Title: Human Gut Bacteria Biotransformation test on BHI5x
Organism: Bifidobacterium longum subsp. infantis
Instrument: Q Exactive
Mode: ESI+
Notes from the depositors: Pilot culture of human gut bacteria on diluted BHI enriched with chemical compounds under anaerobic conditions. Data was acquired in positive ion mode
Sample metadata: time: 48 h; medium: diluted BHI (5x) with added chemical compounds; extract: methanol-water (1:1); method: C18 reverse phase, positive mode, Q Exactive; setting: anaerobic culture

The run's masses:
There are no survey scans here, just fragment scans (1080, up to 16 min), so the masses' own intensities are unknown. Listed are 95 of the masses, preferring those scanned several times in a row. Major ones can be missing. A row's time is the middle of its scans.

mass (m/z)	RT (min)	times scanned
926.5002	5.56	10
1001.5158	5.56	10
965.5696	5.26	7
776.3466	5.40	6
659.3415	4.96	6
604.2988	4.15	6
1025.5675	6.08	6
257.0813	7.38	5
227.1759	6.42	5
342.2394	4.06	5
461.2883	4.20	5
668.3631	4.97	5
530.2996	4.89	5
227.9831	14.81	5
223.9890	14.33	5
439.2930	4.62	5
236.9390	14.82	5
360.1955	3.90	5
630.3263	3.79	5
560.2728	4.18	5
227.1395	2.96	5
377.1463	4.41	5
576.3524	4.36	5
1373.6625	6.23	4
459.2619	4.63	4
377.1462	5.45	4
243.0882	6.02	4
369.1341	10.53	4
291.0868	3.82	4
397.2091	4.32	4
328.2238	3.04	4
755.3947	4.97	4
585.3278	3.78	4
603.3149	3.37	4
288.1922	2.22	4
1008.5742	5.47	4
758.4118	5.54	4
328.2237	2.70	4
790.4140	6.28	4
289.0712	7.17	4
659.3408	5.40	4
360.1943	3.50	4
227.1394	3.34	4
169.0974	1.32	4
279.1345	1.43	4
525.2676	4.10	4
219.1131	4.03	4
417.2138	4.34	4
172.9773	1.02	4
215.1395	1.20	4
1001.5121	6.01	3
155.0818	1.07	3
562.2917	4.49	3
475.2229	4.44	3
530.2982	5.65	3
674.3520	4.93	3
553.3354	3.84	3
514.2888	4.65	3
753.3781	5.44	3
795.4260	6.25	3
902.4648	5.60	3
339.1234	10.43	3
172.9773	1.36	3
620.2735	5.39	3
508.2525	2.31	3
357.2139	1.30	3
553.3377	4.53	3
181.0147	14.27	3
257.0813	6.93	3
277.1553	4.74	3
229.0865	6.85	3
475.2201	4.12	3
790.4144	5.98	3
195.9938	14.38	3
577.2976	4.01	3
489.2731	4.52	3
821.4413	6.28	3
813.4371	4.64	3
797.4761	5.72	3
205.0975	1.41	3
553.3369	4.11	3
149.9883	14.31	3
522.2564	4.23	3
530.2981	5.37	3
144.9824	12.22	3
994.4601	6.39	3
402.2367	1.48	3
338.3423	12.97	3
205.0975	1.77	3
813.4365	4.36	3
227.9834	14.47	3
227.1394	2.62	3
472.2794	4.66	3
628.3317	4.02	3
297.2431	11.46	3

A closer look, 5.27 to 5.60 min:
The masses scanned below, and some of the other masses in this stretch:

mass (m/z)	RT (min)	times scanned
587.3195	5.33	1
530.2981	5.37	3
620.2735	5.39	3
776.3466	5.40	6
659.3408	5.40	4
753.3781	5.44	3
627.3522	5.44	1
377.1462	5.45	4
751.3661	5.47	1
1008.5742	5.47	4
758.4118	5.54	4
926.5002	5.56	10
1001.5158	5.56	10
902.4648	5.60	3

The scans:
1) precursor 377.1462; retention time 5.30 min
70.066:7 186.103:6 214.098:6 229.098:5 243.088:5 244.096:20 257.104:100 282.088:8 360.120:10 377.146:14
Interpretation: Mass differences fit NH3 to 360.120. [M+H]+ of C17H20N4O6, probably Riboflavin, Cc1cc2nc3c(=O)[nH]c(=O)nc-3n(CC(O)C(O)C(O)CO)c2cc1C. (p = 0.81). Class: Pteridines and derivatives.
Ranked candidates for C17H20N4O6 [M+H]+:
  Riboflavin, Cc1cc2nc3c(=O)[nH]c(=O)nc-3n(CC(O)C(O)C(O)CO)c2cc1C, p=81%
  none of these, p=19%

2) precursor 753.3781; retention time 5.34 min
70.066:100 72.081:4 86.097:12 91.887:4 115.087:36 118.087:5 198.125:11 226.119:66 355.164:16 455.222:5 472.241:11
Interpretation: Ion C33H53N8O12+, likely [M+H]+ of C33H52N8O12; structure open. (p = 0.77). Class: Polypeptides.
Ranked candidates for C33H52N8O12 [M+H]+:
  CC(C)CC(NC(=O)CNC(=O)C1CCC(=O)N1)C(=O)N1CCCC1C(=O)NC(CCC(N)=O)C(=O)NC(CCC(=O)O)C(=O)NC(C(=O)O)C(C)C (in silico), p=6%
  CCC(C)C(NC(=O)CNC(=O)C1CCC(=O)N1)C(=O)N1CCCC1C(=O)NC(CCC(N)=O)C(=O)NC(CCC(=O)O)C(=O)NC(C(=O)O)C(C)C (in silico), p=4%
  none of these, p=90%

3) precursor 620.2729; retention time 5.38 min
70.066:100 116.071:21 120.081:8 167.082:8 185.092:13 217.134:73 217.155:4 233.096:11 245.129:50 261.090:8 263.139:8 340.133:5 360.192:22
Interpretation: Low-mass fragments fit 167.082 C8H11N2O2+, 120.081 C8H10N+, 116.071 C5H10NO2+, 70.066 C4H8N+. Formula candidates: C32H38N5O8+ 0.10.

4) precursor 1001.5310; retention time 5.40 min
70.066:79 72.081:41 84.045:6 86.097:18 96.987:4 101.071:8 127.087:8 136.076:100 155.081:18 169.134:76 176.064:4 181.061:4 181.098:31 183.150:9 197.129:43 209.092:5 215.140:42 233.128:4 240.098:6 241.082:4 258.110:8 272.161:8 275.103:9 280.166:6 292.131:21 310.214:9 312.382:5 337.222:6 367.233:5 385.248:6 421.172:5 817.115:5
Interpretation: [M+H]+ of C47H72N10O14; probably CC(C)CC(NC(=O)C(NC(=O)C1CCCN1C(=O)C(CCC(=O)O)NC(=O)C(CCC(N)=O)NC(=O)C(N)Cc1ccc(O)cc1)C(C)C)C(=O)NCC(=O)N1CCCC1C(=O)NC(C(=O)O)C(C)C or a near isomer. (p = 0.73) Class: Carboxylic acids and derivatives.

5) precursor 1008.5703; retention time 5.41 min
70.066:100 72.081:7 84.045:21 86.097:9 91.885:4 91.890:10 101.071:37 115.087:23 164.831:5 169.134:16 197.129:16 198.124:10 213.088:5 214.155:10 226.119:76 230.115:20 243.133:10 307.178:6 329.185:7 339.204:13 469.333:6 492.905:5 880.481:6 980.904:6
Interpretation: Ion C46H78N11O14+, likely [M+H]+ of C46H77N11O14; structure open. (p = 0.88).
Ranked candidates for C46H77N11O14 [M+H]+:
  CCC(C)C(NC(=O)C(CCC(=O)O)NC(=O)C(CC(C)C)NC(=O)C(CCC(N)=O)NC(=O)C1CCCN1C(=O)C(N)C(C)C)C(=O)NC(C(=O)N1CCCC1C(=O)NC(CC(N)=O)C(=O)O)C(C)C, p=27%
  none of these, p=73%

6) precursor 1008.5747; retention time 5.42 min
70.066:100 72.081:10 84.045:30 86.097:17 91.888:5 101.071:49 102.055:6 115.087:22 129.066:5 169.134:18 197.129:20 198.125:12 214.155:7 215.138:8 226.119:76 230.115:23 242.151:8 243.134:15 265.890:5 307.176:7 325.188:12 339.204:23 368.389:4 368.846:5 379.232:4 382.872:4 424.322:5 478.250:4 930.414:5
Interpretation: Ion C46H78N11O14+, likely [M+H]+ of C46H77N11O14; structure open. (p = 0.89).
Ranked candidates for C46H77N11O14 [M+H]+:
  CCC(C)C(NC(=O)C(CCC(=O)O)NC(=O)C(CC(C)C)NC(=O)C(CCC(N)=O)NC(=O)C1CCCN1C(=O)C(N)C(C)C)C(=O)NC(C(=O)N1CCCC1C(=O)NC(CC(N)=O)C(=O)O)C(C)C, p=27%
  none of these, p=73%

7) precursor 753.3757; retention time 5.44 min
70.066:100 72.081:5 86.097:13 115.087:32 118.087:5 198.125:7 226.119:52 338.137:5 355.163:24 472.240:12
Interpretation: Ion C33H53N8O12+, likely [M+H]+ of C33H52N8O12; structure open. (p = 0.78). Class: Polypeptides.
Ranked candidates for C33H52N8O12 [M+H]+:
  CC(C)CC(NC(=O)CNC(=O)C1CCC(=O)N1)C(=O)N1CCCC1C(=O)NC(CCC(N)=O)C(=O)NC(CCC(=O)O)C(=O)NC(C(=O)O)C(C)C (in silico), p=6%
  CCC(C)C(NC(=O)CNC(=O)C1CCC(=O)N1)C(=O)N1CCCC1C(=O)NC(CCC(N)=O)C(=O)NC(CCC(=O)O)C(=O)NC(C(=O)O)C(C)C (in silico), p=4%
  none of these, p=90%

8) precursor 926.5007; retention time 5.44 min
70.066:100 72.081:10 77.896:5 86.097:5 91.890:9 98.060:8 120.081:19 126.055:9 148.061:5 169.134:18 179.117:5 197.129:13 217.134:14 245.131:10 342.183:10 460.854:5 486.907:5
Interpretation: [M+H]+ of C45H67N9O12; a weak lead is CCC(C)C(NC(=O)C(Cc1ccccc1)NC(=O)C1CCCN1C(=O)C1CCCN1C(=O)C(N)C(C)C)C(=O)NC(CCC(N)=O)C(=O)N1CCCC1C(=O)NC(CCC(=O)O)C(=O)O or something close to it. (p = 0.52).
Ranked candidates for C45H67N9O12 [M+H]+:
  CCC(C)C(NC(=O)C(Cc1ccccc1)NC(=O)C1CCCN1C(=O)C1CCCN1C(=O)C(N)C(C)C)C(=O)NC(CCC(N)=O)C(=O)N1CCCC1C(=O)NC(CCC(=O)O)C(=O)O, p=15%
  CC(C)CC(NC(=O)C(Cc1ccccc1)NC(=O)C1CCCN1C(=O)C1CCCN1C(=O)C(N)C(C)C)C(=O)NC(CCC(N)=O)C(=O)N1CCCC1C(=O)NC(CCC(=O)O)C(=O)O (in silico), p=4%
  none of these, p=81%

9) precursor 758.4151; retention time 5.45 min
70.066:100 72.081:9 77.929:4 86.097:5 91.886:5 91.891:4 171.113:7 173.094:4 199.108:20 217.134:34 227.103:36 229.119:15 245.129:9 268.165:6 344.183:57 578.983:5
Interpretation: Best ion formula, uncertain: C32H65NNaO17+. This ion alone may not settle the call. (p = 0.85)

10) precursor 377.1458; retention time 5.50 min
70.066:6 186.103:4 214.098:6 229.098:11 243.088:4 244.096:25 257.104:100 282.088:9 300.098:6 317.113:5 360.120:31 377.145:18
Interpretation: Mass differences fit NH3 to 360.120. [M+H]+ of C17H20N4O6, probably Riboflavin, Cc1cc2nc3c(=O)[nH]c(=O)nc-3n(CC(O)C(O)C(O)CO)c2cc1C. (p = 0.81). Class: Pteridines and derivatives.
Ranked candidates for C17H20N4O6 [M+H]+:
  Riboflavin, Cc1cc2nc3c(=O)[nH]c(=O)nc-3n(CC(O)C(O)C(O)CO)c2cc1C, p=81%
  none of these, p=19%

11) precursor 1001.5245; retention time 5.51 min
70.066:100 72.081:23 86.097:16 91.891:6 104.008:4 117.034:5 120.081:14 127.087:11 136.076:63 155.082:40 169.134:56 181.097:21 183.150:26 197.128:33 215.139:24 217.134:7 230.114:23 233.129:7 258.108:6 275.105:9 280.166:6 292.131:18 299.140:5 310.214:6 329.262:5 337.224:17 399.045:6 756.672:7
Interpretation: Low-mass fragments fit 169.134 C9H17N2O+, 155.082 C7H11N2O2+, 136.076 C8H10NO+, 72.081 C4H10N+, 70.066 C4H8N+.

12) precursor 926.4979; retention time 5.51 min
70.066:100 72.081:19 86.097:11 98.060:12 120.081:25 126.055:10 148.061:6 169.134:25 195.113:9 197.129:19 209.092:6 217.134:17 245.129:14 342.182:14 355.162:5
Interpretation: [M+H]+ of C45H67N9O12; a weak lead is CCC(C)C(NC(=O)C(Cc1ccccc1)NC(=O)C1CCCN1C(=O)C1CCCN1C(=O)C(N)C(C)C)C(=O)NC(CCC(N)=O)C(=O)N1CCCC1C(=O)NC(CCC(=O)O)C(=O)O or something close to it. (p = 0.52).
Ranked candidates for C45H67N9O12 [M+H]+:
  CCC(C)C(NC(=O)C(Cc1ccccc1)NC(=O)C1CCCN1C(=O)C1CCCN1C(=O)C(N)C(C)C)C(=O)NC(CCC(N)=O)C(=O)N1CCCC1C(=O)NC(CCC(=O)O)C(=O)O, p=15%
  CC(C)CC(NC(=O)C(Cc1ccccc1)NC(=O)C1CCCN1C(=O)C1CCCN1C(=O)C(N)C(C)C)C(=O)NC(CCC(N)=O)C(=O)N1CCCC1C(=O)NC(CCC(=O)O)C(=O)O (in silico), p=4%
  none of these, p=81%

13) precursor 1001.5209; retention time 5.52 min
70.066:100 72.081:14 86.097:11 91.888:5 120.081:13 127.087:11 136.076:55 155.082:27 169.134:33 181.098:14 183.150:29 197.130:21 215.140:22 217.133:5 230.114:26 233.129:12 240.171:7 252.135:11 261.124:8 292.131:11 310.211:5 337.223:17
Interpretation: Low-mass fragments fit 169.134 C9H17N2O+, 155.082 C7H11N2O2+, 136.076 C8H10NO+, 72.081 C4H10N+, 70.066 C4H8N+.

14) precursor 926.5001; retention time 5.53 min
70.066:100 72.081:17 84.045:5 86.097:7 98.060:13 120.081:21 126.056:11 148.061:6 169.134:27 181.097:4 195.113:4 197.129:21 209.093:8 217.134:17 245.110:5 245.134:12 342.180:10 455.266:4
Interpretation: [M+H]+ of C45H67N9O12; a weak lead is CCC(C)C(NC(=O)C(Cc1ccccc1)NC(=O)C1CCCN1C(=O)C1CCCN1C(=O)C(N)C(C)C)C(=O)NC(CCC(N)=O)C(=O)N1CCCC1C(=O)NC(CCC(=O)O)C(=O)O or something close to it. (p = 0.52).
Ranked candidates for C45H67N9O12 [M+H]+:
  CCC(C)C(NC(=O)C(Cc1ccccc1)NC(=O)C1CCCN1C(=O)C1CCCN1C(=O)C(N)C(C)C)C(=O)NC(CCC(N)=O)C(=O)N1CCCC1C(=O)NC(CCC(=O)O)C(=O)O, p=15%
  CC(C)CC(NC(=O)C(Cc1ccccc1)NC(=O)C1CCCN1C(=O)C1CCCN1C(=O)C(N)C(C)C)C(=O)NC(CCC(N)=O)C(=O)N1CCCC1C(=O)NC(CCC(=O)O)C(=O)O (in silico), p=4%
  none of these, p=81%

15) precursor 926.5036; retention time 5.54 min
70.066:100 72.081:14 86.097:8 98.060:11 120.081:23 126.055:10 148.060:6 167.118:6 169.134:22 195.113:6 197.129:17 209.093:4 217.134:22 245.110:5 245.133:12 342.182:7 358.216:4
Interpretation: [M+H]+ of C45H67N9O12; a weak lead is CCC(C)C(NC(=O)C(Cc1ccccc1)NC(=O)C1CCCN1C(=O)C1CCCN1C(=O)C(N)C(C)C)C(=O)NC(CCC(N)=O)C(=O)N1CCCC1C(=O)NC(CCC(=O)O)C(=O)O or something close to it. (p = 0.52).
Ranked candidates for C45H67N9O12 [M+H]+:
  CCC(C)C(NC(=O)C(Cc1ccccc1)NC(=O)C1CCCN1C(=O)C1CCCN1C(=O)C(N)C(C)C)C(=O)NC(CCC(N)=O)C(=O)N1CCCC1C(=O)NC(CCC(=O)O)C(=O)O, p=15%
  CC(C)CC(NC(=O)C(Cc1ccccc1)NC(=O)C1CCCN1C(=O)C1CCCN1C(=O)C(N)C(C)C)C(=O)NC(CCC(N)=O)C(=O)N1CCCC1C(=O)NC(CCC(=O)O)C(=O)O (in silico), p=4%
  none of these, p=81%

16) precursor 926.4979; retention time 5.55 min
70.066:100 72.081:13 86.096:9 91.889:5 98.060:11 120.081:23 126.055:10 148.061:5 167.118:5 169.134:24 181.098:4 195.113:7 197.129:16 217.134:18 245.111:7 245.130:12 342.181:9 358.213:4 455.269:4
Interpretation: [M+H]+ of C45H67N9O12; a weak lead is CCC(C)C(NC(=O)C(Cc1ccccc1)NC(=O)C1CCCN1C(=O)C1CCCN1C(=O)C(N)C(C)C)C(=O)NC(CCC(N)=O)C(=O)N1CCCC1C(=O)NC(CCC(=O)O)C(=O)O or something close to it. (p = 0.52).
Ranked candidates for C45H67N9O12 [M+H]+:
  CCC(C)C(NC(=O)C(Cc1ccccc1)NC(=O)C1CCCN1C(=O)C1CCCN1C(=O)C(N)C(C)C)C(=O)NC(CCC(N)=O)C(=O)N1CCCC1C(=O)NC(CCC(=O)O)C(=O)O, p=15%
  CC(C)CC(NC(=O)C(Cc1ccccc1)NC(=O)C1CCCN1C(=O)C1CCCN1C(=O)C(N)C(C)C)C(=O)NC(CCC(N)=O)C(=O)N1CCCC1C(=O)NC(CCC(=O)O)C(=O)O (in silico), p=4%
  none of these, p=81%

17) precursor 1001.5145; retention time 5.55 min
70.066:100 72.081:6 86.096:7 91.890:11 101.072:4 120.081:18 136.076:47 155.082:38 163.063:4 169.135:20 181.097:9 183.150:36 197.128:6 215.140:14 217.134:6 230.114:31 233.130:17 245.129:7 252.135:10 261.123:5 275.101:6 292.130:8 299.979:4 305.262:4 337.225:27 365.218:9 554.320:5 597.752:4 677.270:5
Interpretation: Ion C50H69N10O12+, likely [M+H]+ of C50H68N10O12; structure open. This scan alone may not settle the call. (p = 0.83).
Ranked candidates for C50H68N10O12 [M+H]+:
  CCC(C)C(NC(=O)C1CCCN1C(=O)CNC(=O)C1CCCN1C(=O)C(Cc1ccccc1)NC(=O)C1CCCN1C(=O)C(N)Cc1ccc(O)cc1)C(=O)N1CCCC1C(=O)NC(CC(N)=O)C(=O)O, p=33%
  none of these, p=67%

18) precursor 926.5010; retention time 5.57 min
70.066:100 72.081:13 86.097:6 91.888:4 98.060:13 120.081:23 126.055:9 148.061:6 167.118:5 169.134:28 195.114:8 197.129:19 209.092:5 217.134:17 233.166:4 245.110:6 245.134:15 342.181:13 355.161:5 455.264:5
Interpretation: [M+H]+ of C45H67N9O12; a weak lead is CCC(C)C(NC(=O)C(Cc1ccccc1)NC(=O)C1CCCN1C(=O)C1CCCN1C(=O)C(N)C(C)C)C(=O)NC(CCC(N)=O)C(=O)N1CCCC1C(=O)NC(CCC(=O)O)C(=O)O or something close to it. (p = 0.52).
Ranked candidates for C45H67N9O12 [M+H]+:
  CCC(C)C(NC(=O)C(Cc1ccccc1)NC(=O)C1CCCN1C(=O)C1CCCN1C(=O)C(N)C(C)C)C(=O)NC(CCC(N)=O)C(=O)N1CCCC1C(=O)NC(CCC(=O)O)C(=O)O, p=15%
  CC(C)CC(NC(=O)C(Cc1ccccc1)NC(=O)C1CCCN1C(=O)C1CCCN1C(=O)C(N)C(C)C)C(=O)NC(CCC(N)=O)C(=O)N1CCCC1C(=O)NC(CCC(=O)O)C(=O)O (in silico), p=4%
  none of these, p=81%

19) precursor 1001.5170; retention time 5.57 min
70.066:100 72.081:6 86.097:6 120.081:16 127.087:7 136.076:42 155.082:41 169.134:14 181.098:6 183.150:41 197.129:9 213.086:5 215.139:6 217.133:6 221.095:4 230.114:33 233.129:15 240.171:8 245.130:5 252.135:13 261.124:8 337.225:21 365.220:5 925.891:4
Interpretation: Low-mass fragments fit 169.134 C9H17N2O+, 155.082 C7H11N2O2+, 136.076 C8H10NO+, 120.081 C8H10N+, 70.066 C4H8N+.

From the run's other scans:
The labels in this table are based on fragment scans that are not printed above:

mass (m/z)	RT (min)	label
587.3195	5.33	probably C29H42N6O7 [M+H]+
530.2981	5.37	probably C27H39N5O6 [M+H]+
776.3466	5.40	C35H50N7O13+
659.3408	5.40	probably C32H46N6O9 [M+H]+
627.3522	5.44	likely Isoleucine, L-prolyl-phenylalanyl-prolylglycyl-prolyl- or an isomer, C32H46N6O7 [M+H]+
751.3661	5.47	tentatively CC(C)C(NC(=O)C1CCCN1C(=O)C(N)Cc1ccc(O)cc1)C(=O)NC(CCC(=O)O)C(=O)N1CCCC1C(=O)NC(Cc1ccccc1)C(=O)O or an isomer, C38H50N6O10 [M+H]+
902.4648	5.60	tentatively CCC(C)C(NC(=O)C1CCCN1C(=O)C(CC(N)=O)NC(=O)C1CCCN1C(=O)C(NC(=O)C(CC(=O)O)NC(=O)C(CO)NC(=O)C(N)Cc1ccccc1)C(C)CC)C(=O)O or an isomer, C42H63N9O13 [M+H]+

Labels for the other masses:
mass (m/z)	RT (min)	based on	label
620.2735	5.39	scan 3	unassigned
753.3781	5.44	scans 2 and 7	probably C33H52N8O12 [M+H]+
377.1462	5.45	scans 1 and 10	likely Riboflavin, C17H20N4O6 [M+H]+
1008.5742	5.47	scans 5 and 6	probably C46H77N11O14 [M+H]+
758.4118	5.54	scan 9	tentatively C32H65NNaO17+
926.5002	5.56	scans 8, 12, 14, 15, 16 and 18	tentatively CCC(C)C(NC(=O)C(Cc1ccccc1)NC(=O)C1CCCN1C(=O)C1CCCN1C(=O)C(N)C(C)C)C(=O)NC(CCC(N)=O)C(=O)N1CCCC1C(=O)NC(CCC(=O)O)C(=O)O or an isomer, C45H67N9O12 [M+H]+
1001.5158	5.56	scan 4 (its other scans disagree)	likely CC(C)CC(NC(=O)C(NC(=O)C1CCCN1C(=O)C(CCC(=O)O)NC(=O)C(CCC(N)=O)NC(=O)C(N)Cc1ccc(O)cc1)C(C)C)C(=O)NCC(=O)N1CCCC1C(=O)NC(C(=O)O)C(C)C or an isomer, C47H72N10O14 [M+H]+